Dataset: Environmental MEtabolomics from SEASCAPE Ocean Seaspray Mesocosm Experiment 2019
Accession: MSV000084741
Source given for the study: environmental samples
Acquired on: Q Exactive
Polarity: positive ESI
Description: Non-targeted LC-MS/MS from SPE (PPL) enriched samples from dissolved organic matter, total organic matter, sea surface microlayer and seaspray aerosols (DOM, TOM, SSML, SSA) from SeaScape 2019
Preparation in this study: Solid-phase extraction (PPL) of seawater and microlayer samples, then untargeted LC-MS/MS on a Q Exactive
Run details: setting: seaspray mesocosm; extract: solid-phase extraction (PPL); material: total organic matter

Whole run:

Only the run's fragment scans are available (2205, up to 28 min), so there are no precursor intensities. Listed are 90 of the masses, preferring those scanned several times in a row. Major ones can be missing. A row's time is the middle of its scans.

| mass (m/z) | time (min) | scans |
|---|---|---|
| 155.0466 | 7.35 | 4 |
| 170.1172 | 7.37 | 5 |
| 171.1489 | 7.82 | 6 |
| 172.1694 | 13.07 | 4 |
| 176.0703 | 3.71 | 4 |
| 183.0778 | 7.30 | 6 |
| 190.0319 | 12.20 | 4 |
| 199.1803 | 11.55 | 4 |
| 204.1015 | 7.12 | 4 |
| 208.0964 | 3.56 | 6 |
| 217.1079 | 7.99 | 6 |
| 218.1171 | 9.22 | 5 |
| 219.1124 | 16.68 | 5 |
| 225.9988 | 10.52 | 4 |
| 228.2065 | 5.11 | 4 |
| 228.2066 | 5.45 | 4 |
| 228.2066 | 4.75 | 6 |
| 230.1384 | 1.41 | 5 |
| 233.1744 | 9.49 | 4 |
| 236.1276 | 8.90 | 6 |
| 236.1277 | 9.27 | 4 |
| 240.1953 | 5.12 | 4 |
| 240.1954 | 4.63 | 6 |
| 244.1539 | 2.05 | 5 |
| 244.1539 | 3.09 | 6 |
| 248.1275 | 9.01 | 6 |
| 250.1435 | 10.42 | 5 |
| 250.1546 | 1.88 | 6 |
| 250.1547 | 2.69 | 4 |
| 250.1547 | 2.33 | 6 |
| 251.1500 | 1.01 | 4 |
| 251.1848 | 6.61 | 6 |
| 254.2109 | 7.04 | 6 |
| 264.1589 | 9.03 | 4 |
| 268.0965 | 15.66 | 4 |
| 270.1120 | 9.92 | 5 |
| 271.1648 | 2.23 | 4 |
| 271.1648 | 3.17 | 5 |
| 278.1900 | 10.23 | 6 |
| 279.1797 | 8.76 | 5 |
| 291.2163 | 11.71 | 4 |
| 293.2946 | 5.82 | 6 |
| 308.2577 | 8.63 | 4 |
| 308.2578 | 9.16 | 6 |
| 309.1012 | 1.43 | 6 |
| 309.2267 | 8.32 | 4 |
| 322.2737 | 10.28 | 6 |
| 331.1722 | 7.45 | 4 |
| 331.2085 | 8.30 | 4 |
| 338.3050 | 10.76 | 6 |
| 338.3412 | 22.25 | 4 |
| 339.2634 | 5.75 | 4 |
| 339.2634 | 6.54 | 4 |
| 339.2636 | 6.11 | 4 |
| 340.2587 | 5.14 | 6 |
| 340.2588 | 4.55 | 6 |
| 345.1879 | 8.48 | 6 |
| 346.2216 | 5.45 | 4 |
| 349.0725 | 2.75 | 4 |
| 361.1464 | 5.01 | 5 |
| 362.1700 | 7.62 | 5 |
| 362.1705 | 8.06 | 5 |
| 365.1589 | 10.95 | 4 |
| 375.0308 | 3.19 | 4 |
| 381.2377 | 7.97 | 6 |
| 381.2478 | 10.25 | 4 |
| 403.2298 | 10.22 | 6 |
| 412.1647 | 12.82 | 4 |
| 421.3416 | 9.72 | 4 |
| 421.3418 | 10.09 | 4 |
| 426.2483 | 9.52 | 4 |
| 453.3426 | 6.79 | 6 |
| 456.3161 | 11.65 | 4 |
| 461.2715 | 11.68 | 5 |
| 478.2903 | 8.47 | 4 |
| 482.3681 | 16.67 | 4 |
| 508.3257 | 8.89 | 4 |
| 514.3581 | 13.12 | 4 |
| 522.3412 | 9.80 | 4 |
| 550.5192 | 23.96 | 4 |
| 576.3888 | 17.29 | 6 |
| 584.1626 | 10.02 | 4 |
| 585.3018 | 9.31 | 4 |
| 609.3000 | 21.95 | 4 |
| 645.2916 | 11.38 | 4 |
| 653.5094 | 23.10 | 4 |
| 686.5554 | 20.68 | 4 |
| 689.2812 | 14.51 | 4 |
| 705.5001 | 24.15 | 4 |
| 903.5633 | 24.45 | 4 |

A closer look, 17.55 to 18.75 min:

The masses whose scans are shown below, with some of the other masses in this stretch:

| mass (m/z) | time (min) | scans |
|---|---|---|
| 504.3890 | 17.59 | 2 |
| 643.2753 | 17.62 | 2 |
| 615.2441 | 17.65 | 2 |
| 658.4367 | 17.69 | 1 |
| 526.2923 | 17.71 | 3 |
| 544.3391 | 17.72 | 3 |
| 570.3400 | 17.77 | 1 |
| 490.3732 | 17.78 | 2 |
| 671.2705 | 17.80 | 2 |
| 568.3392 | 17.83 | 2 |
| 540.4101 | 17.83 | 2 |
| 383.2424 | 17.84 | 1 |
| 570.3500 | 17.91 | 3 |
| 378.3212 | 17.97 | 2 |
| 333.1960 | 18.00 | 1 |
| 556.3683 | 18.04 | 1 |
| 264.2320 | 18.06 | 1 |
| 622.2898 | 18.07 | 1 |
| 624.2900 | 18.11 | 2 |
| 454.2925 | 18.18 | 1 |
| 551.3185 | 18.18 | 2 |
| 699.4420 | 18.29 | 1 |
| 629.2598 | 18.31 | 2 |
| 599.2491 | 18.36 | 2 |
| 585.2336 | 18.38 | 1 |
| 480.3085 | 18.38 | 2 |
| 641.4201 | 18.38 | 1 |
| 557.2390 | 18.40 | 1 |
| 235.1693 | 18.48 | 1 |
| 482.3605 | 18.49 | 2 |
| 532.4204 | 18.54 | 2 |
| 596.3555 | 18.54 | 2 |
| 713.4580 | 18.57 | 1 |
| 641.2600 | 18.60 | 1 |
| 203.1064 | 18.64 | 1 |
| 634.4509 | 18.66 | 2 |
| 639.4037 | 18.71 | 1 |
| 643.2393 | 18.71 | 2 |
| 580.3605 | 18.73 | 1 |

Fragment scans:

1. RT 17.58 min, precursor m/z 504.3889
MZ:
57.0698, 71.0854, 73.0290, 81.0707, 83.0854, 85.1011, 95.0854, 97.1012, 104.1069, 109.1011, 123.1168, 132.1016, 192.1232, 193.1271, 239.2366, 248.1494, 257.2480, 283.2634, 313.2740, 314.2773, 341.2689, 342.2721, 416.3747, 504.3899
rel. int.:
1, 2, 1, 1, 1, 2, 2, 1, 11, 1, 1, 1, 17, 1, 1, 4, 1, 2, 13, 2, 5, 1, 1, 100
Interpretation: Candidate ion formulas, none certain: C27H54NO7+, score 0.79. Assuming C27H54NO7+: fragment formulas: 341.2689 C20H37O4+, 313.2740 C19H37O3+, 283.2634 C18H35O2+, 257.2480 C16H33O2+, 248.1494 C11H22NO5+, 239.2366 C16H31O+, 192.1232 C8H18NO4+, 123.1168 C9H15+, 109.1011 C8H13+, 97.1012 C7H13+, 95.0854 C7H11+, 85.1011 C6H13+, 83.0854 C6H11+, 81.0707 C6H9+, 71.0854 C5H11+, 57.0698 C4H9+.

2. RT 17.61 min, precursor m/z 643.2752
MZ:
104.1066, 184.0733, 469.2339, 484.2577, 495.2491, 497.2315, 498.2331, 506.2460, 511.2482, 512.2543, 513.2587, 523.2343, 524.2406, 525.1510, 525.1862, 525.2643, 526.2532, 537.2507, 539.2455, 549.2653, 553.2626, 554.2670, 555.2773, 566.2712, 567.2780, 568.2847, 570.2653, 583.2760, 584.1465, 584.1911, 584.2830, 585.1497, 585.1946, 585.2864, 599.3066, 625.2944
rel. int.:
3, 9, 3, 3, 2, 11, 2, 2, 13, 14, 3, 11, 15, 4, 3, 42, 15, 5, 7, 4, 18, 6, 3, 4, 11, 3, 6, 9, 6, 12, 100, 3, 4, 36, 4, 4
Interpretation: Best ion formula, uncertain: C35H39N4O8+. A better scan would help confirm this.

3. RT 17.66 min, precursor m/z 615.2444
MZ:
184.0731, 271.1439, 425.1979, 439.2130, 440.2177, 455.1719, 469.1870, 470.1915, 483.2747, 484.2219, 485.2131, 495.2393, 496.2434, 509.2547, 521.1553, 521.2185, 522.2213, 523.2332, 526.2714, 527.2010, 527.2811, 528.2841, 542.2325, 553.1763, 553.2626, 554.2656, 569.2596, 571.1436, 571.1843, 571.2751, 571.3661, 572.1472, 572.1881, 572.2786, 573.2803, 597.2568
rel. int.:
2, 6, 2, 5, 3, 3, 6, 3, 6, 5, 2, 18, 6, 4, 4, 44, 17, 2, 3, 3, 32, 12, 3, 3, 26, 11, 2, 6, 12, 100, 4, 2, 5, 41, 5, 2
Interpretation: Composition C33H35N4O8+; not identified further. A better scan would help confirm this. Some main peaks are unassigned, so the spectrum may be mixed.

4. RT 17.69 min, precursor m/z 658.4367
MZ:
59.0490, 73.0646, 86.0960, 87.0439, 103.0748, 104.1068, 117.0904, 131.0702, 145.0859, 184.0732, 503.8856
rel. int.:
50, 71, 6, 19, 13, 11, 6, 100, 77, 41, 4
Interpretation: Candidate ion formulas, none certain: C31H64NO13+, score 0.86. Assuming C31H64NO13+: fragment formulas: 145.0859 C7H13O3+, 131.0702 C6H11O3+, 117.0904 C6H13O2+, 103.0748 C5H11O2+, 87.0439 C4H7O2+, 73.0646 C4H9O+, 59.0490 C3H7O+.

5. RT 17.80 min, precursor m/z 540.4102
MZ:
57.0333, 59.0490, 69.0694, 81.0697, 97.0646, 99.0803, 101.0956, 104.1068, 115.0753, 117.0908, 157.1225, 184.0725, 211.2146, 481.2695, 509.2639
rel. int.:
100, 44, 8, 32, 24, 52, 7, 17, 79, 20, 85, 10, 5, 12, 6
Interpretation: C27H58NO9+; most likely C27H54O9 as [M+NH4]+. No structure assigned.
Chance of each structure for C27H54O9 [M+NH4]+: C=CCOCC(C)OCC(C)OCC(C)OCC(C)OCC(C)OCC(C)OCC(C)OCC(C)O (in silico): 0.19; C=CCOC(C)COC(C)COC(C)COC(C)COC(C)COC(C)COC(C)COC(C)CO (in silico): 0.03; something else: 0.78
Annotated peaks: 57.0333: C3H5O+; 59.0490: C3H7O+; 69.0694: C5H9+; 81.0697: C6H9+; 97.0646: C6H9O+; 99.0803: C6H11O+; 101.0956: C6H13O+; 115.0753: C6H11O2+; 117.0908: C6H13O2+; 157.1225: C9H17O2+

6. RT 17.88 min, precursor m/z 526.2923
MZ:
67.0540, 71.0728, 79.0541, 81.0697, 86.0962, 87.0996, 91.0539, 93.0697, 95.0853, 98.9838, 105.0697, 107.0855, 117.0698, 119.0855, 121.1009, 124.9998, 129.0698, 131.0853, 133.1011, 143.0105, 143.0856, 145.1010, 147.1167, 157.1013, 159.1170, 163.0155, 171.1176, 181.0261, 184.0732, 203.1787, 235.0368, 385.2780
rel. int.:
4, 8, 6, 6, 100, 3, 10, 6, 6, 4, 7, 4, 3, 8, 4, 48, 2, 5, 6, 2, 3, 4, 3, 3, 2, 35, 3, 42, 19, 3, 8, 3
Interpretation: Best ion formula, uncertain: C27H45NO7P+. Likely class: Glycerophospholipids.
Annotated peaks: 67.0540: C5H7+; 79.0541: C6H7+; 81.0697: C6H9+; 86.0962: C5H12N+; 91.0539: C7H7+; 93.0697: C7H9+; 95.0853: C7H11+; 98.9838: H4O4P+; 105.0697: C8H9+; 107.0855: C8H11+; 119.0855: C9H11+; 124.9998: C2H6O4P+; 131.0853: C10H11+; 133.1011: C10H13+; 163.0155: C5H8O4P+; 181.0261: C5H10O5P+; 184.0732: C5H15NO4P+; 235.0368: C8H12O6P+

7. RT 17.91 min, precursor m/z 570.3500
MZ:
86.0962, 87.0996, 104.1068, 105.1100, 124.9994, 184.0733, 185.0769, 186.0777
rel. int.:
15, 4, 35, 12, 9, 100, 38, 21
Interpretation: By mass alone: 104.1068 C5H14NO+, 86.0962 C5H12N+.

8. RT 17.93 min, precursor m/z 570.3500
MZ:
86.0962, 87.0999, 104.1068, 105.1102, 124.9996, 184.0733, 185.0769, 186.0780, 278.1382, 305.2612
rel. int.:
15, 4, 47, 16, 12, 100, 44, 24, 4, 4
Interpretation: By mass alone: 104.1068 C5H14NO+, 86.0962 C5H12N+.

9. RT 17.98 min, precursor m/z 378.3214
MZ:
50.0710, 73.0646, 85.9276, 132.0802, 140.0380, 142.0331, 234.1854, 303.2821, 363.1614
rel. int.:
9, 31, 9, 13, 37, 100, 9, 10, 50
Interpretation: Composition C20H44NO5+; not identified further. A better scan would help confirm this.

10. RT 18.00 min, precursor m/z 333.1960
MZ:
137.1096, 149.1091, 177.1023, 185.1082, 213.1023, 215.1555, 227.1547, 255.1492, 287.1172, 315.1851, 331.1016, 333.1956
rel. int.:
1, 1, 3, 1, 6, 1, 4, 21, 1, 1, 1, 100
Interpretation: C22H25N2O+; most likely C22H24N2O as [M+H]+. No structure assigned.
Chance of each structure for C22H24N2O [M+H]+: CCCCc1nc(Cc2ccccc2)c(=O)[nH]c1Cc1ccccc1 (in silico): 0.11; something else: 0.89
Annotated peaks: 177.1023: C10H13N2O+; 213.1023: C13H13N2O+; 227.1547: C15H19N2+; 255.1492: C16H19N2O+; 315.1851: C22H23N2+; 333.1956: precursor

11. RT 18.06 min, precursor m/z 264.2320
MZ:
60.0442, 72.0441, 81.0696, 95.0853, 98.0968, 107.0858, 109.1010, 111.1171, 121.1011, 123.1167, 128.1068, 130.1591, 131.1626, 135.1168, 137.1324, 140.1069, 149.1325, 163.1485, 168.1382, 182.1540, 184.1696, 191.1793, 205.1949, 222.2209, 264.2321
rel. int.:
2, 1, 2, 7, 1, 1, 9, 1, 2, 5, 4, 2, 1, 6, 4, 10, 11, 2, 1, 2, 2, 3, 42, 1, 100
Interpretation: Composition C17H30NO+; not identified further.
Annotated peaks: 60.0442: C2H6NO+; 81.0696: C6H9+; 95.0853: C7H11+; 109.1010: C8H13+; 121.1011: C9H13+; 123.1167: C9H15+; 128.1068: C7H14NO+; 130.1591: C8H20N+; 135.1168: C10H15+; 137.1324: C10H17+; 140.1069: C8H14NO+; 149.1325: C11H17+; 182.1540: C11H20NO+; 191.1793: C14H23+; 205.1949: C15H25+; 264.2321: precursor

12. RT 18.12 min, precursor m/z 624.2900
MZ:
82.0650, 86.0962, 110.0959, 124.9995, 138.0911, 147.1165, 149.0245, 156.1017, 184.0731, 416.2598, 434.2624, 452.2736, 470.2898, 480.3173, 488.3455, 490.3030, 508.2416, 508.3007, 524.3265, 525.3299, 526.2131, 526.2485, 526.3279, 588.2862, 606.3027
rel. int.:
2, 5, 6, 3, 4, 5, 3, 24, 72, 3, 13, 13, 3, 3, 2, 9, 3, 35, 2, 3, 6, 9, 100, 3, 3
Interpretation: By mass alone: 156.1017 C8H14NO2+, 147.1165 C11H15+, 110.0959 C7H12N+, 86.0962 C5H12N+.

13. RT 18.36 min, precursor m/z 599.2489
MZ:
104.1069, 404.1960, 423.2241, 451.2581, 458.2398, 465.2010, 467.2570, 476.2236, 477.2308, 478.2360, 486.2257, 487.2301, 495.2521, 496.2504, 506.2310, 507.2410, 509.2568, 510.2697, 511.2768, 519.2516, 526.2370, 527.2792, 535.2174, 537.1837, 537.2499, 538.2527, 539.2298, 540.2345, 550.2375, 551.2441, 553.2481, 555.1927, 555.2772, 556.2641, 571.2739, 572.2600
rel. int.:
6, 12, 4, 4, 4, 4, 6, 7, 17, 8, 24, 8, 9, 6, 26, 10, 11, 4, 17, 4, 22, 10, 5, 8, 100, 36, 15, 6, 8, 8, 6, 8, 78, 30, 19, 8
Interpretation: Best ion formula, uncertain: C33H35N4O7+. A better scan would help confirm this.

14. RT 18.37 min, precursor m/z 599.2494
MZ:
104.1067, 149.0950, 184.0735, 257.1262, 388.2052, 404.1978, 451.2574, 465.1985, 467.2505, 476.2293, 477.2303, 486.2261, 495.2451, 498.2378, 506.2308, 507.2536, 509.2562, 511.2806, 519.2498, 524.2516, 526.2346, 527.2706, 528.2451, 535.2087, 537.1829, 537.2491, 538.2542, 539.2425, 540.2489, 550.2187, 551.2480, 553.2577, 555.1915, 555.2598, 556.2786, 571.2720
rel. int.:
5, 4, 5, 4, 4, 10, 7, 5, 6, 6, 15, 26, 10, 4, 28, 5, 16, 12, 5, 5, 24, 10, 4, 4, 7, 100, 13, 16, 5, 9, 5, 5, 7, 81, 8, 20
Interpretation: C33H35N4O7+; most likely C33H34N4O7 as [M+H]+. No structure assigned.
Annotated peaks: 104.1067: C5H14NO+; 388.2052: C29H26N+; 477.2303: C32H31NO3+•; 486.2261: C30H32NO5+; 498.2378: C30H32N3O4+; 537.2491: C32H33N4O4+; 539.2425: C32H33N3O5+•; 540.2489: C32H34N3O5+; 555.2598: C32H35N4O5+

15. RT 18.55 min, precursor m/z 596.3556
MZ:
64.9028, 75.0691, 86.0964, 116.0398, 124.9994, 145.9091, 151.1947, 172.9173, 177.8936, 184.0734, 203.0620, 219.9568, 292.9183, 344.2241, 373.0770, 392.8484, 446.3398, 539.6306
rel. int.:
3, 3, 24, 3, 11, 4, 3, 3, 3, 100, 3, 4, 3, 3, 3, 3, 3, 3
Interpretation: Best ion formula, uncertain: C28H55NO10P+. A better scan would help confirm this.
Annotated peaks: 86.0964: C5H12N+; 124.9994: C2H6O4P+; 184.0734: C5H15NO4P+

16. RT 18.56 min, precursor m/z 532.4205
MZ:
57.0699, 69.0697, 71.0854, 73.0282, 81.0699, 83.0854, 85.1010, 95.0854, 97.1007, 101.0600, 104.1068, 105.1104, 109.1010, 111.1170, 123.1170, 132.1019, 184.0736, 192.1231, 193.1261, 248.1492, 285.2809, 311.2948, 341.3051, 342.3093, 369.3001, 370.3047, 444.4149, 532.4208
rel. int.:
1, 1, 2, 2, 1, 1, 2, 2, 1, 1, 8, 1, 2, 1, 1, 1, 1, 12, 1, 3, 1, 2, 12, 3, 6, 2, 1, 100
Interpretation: Candidate ion formulas, none certain: C29H58NO7+, score 0.78. Assuming C29H58NO7+: fragment formulas: 369.3001 C22H41O4+, 341.3051 C21H41O3+, 311.2948 C20H39O2+, 248.1492 C11H22NO5+, 192.1231 C8H18NO4+, 123.1170 C9H15+, 111.1170 C8H15+, 109.1010 C8H13+, 101.0600 C5H9O2+, 97.1007 C7H13+, 95.0854 C7H11+, 85.1010 C6H13+, 83.0854 C6H11+, 81.0699 C6H9+, 73.0282 C3H5O2+, 71.0854 C5H11+, 69.0697 C5H9+, 57.0699 C4H9+.

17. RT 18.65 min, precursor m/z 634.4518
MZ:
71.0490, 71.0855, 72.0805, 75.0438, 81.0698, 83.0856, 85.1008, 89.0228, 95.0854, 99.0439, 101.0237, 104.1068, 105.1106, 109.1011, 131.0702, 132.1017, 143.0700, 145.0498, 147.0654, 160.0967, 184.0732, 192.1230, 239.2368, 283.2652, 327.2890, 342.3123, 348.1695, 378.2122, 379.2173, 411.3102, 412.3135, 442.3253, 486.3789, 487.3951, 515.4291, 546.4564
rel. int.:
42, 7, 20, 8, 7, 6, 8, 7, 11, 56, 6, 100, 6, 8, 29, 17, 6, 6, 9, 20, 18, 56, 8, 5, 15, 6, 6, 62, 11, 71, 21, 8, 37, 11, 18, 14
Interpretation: Candidate ion formulas, none certain: C33H64NO10+, score 0.67. Assuming C33H64NO10+: fragments: 515.4291 C30H59O6+, 486.3789 C27H52NO6+, 411.3102 C24H43O5+, 378.2122 C17H32NO8+, 327.2890 C20H39O3+, 239.2368 C16H31O+, 192.1230 C8H18NO4+, 160.0967 C7H14NO3+, 147.0654 C6H11O4+, 145.0498 C6H9O4+, 143.0700 C7H11O3+, 131.0702 C6H11O3+, 109.1011 C8H13+, 101.0237 C4H5O3+, 99.0439 C5H7O2+, 95.0854 C7H11+, 89.0228 C3H5O3+, 85.1008 C6H13+, 83.0856 C6H11+, 81.0698 C6H9+, 75.0438 C3H7O2+, 71.0855 C5H11+, 71.0490 C4H7O+.

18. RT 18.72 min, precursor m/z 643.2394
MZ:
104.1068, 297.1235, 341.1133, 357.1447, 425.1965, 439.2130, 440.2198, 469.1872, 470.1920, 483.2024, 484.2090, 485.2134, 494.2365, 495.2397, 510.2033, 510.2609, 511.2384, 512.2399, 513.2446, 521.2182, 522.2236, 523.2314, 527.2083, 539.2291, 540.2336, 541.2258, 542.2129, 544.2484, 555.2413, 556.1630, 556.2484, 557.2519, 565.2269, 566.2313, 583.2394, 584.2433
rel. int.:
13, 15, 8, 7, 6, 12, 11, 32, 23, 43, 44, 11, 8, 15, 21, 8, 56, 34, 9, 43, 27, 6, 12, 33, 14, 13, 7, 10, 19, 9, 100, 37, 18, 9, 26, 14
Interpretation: C34H35N4O9+; most likely C34H34N4O9 as [M+H]+. No structure assigned. A better scan would help confirm this.
Annotated peaks: 104.1068: C5H14NO+; 297.1235: C17H17N2O3+; 341.1133: C18H17N2O5+; 357.1447: C19H21N2O5+; 439.2130: C27H27N4O2+; 469.1872: C27H25N4O4+; 470.1920: C24H28N3O7+; 512.2399: C30H32N4O4+•; 522.2236: C28H32N3O7+; 527.2083: C33H27N4O3+; 539.2291: C31H31N4O5+

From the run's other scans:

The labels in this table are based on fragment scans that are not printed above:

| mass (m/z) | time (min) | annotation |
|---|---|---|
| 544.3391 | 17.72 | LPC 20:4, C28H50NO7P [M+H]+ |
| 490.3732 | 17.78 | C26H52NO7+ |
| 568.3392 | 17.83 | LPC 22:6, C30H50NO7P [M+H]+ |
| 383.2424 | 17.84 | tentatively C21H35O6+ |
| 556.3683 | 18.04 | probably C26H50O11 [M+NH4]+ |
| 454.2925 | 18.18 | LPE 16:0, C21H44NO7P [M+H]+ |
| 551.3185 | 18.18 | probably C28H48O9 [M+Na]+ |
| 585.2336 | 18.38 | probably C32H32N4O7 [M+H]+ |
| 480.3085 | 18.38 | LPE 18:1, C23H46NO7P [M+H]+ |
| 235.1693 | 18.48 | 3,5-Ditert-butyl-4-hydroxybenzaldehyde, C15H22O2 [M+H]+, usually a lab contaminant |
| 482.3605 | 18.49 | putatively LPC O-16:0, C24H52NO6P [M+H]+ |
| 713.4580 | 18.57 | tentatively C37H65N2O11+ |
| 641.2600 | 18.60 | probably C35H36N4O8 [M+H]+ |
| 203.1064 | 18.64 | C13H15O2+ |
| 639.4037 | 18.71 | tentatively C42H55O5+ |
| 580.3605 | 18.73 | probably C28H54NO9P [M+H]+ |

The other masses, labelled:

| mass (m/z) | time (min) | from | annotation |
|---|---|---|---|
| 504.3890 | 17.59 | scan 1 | unlabelled |
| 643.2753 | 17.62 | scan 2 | tentatively C35H39N4O8+ |
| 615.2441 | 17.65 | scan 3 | probably C33H35N4O8+ (the spectrum may be mixed) |
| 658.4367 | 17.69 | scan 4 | unlabelled |
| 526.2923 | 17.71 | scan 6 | tentatively C27H45NO7P+ |
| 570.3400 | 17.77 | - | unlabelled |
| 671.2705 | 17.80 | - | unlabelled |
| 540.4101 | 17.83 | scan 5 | probably C27H54O9 [M+NH4]+ |
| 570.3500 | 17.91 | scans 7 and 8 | unlabelled |
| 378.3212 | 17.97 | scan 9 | probably C20H44NO5+ |
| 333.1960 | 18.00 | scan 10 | probably C22H24N2O [M+H]+ |
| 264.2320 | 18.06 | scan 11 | C17H30NO+ |
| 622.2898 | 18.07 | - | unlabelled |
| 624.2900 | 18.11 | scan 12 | unlabelled |
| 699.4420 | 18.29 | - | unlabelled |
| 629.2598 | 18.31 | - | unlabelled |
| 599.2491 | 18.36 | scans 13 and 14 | probably C33H34N4O7 [M+H]+ |
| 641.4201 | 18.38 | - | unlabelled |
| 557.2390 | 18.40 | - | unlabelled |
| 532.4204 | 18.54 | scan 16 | unlabelled |
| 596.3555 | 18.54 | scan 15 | tentatively C28H55NO10P+ |
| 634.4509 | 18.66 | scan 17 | unlabelled |
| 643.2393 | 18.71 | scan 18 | probably C34H34N4O9 [M+H]+ |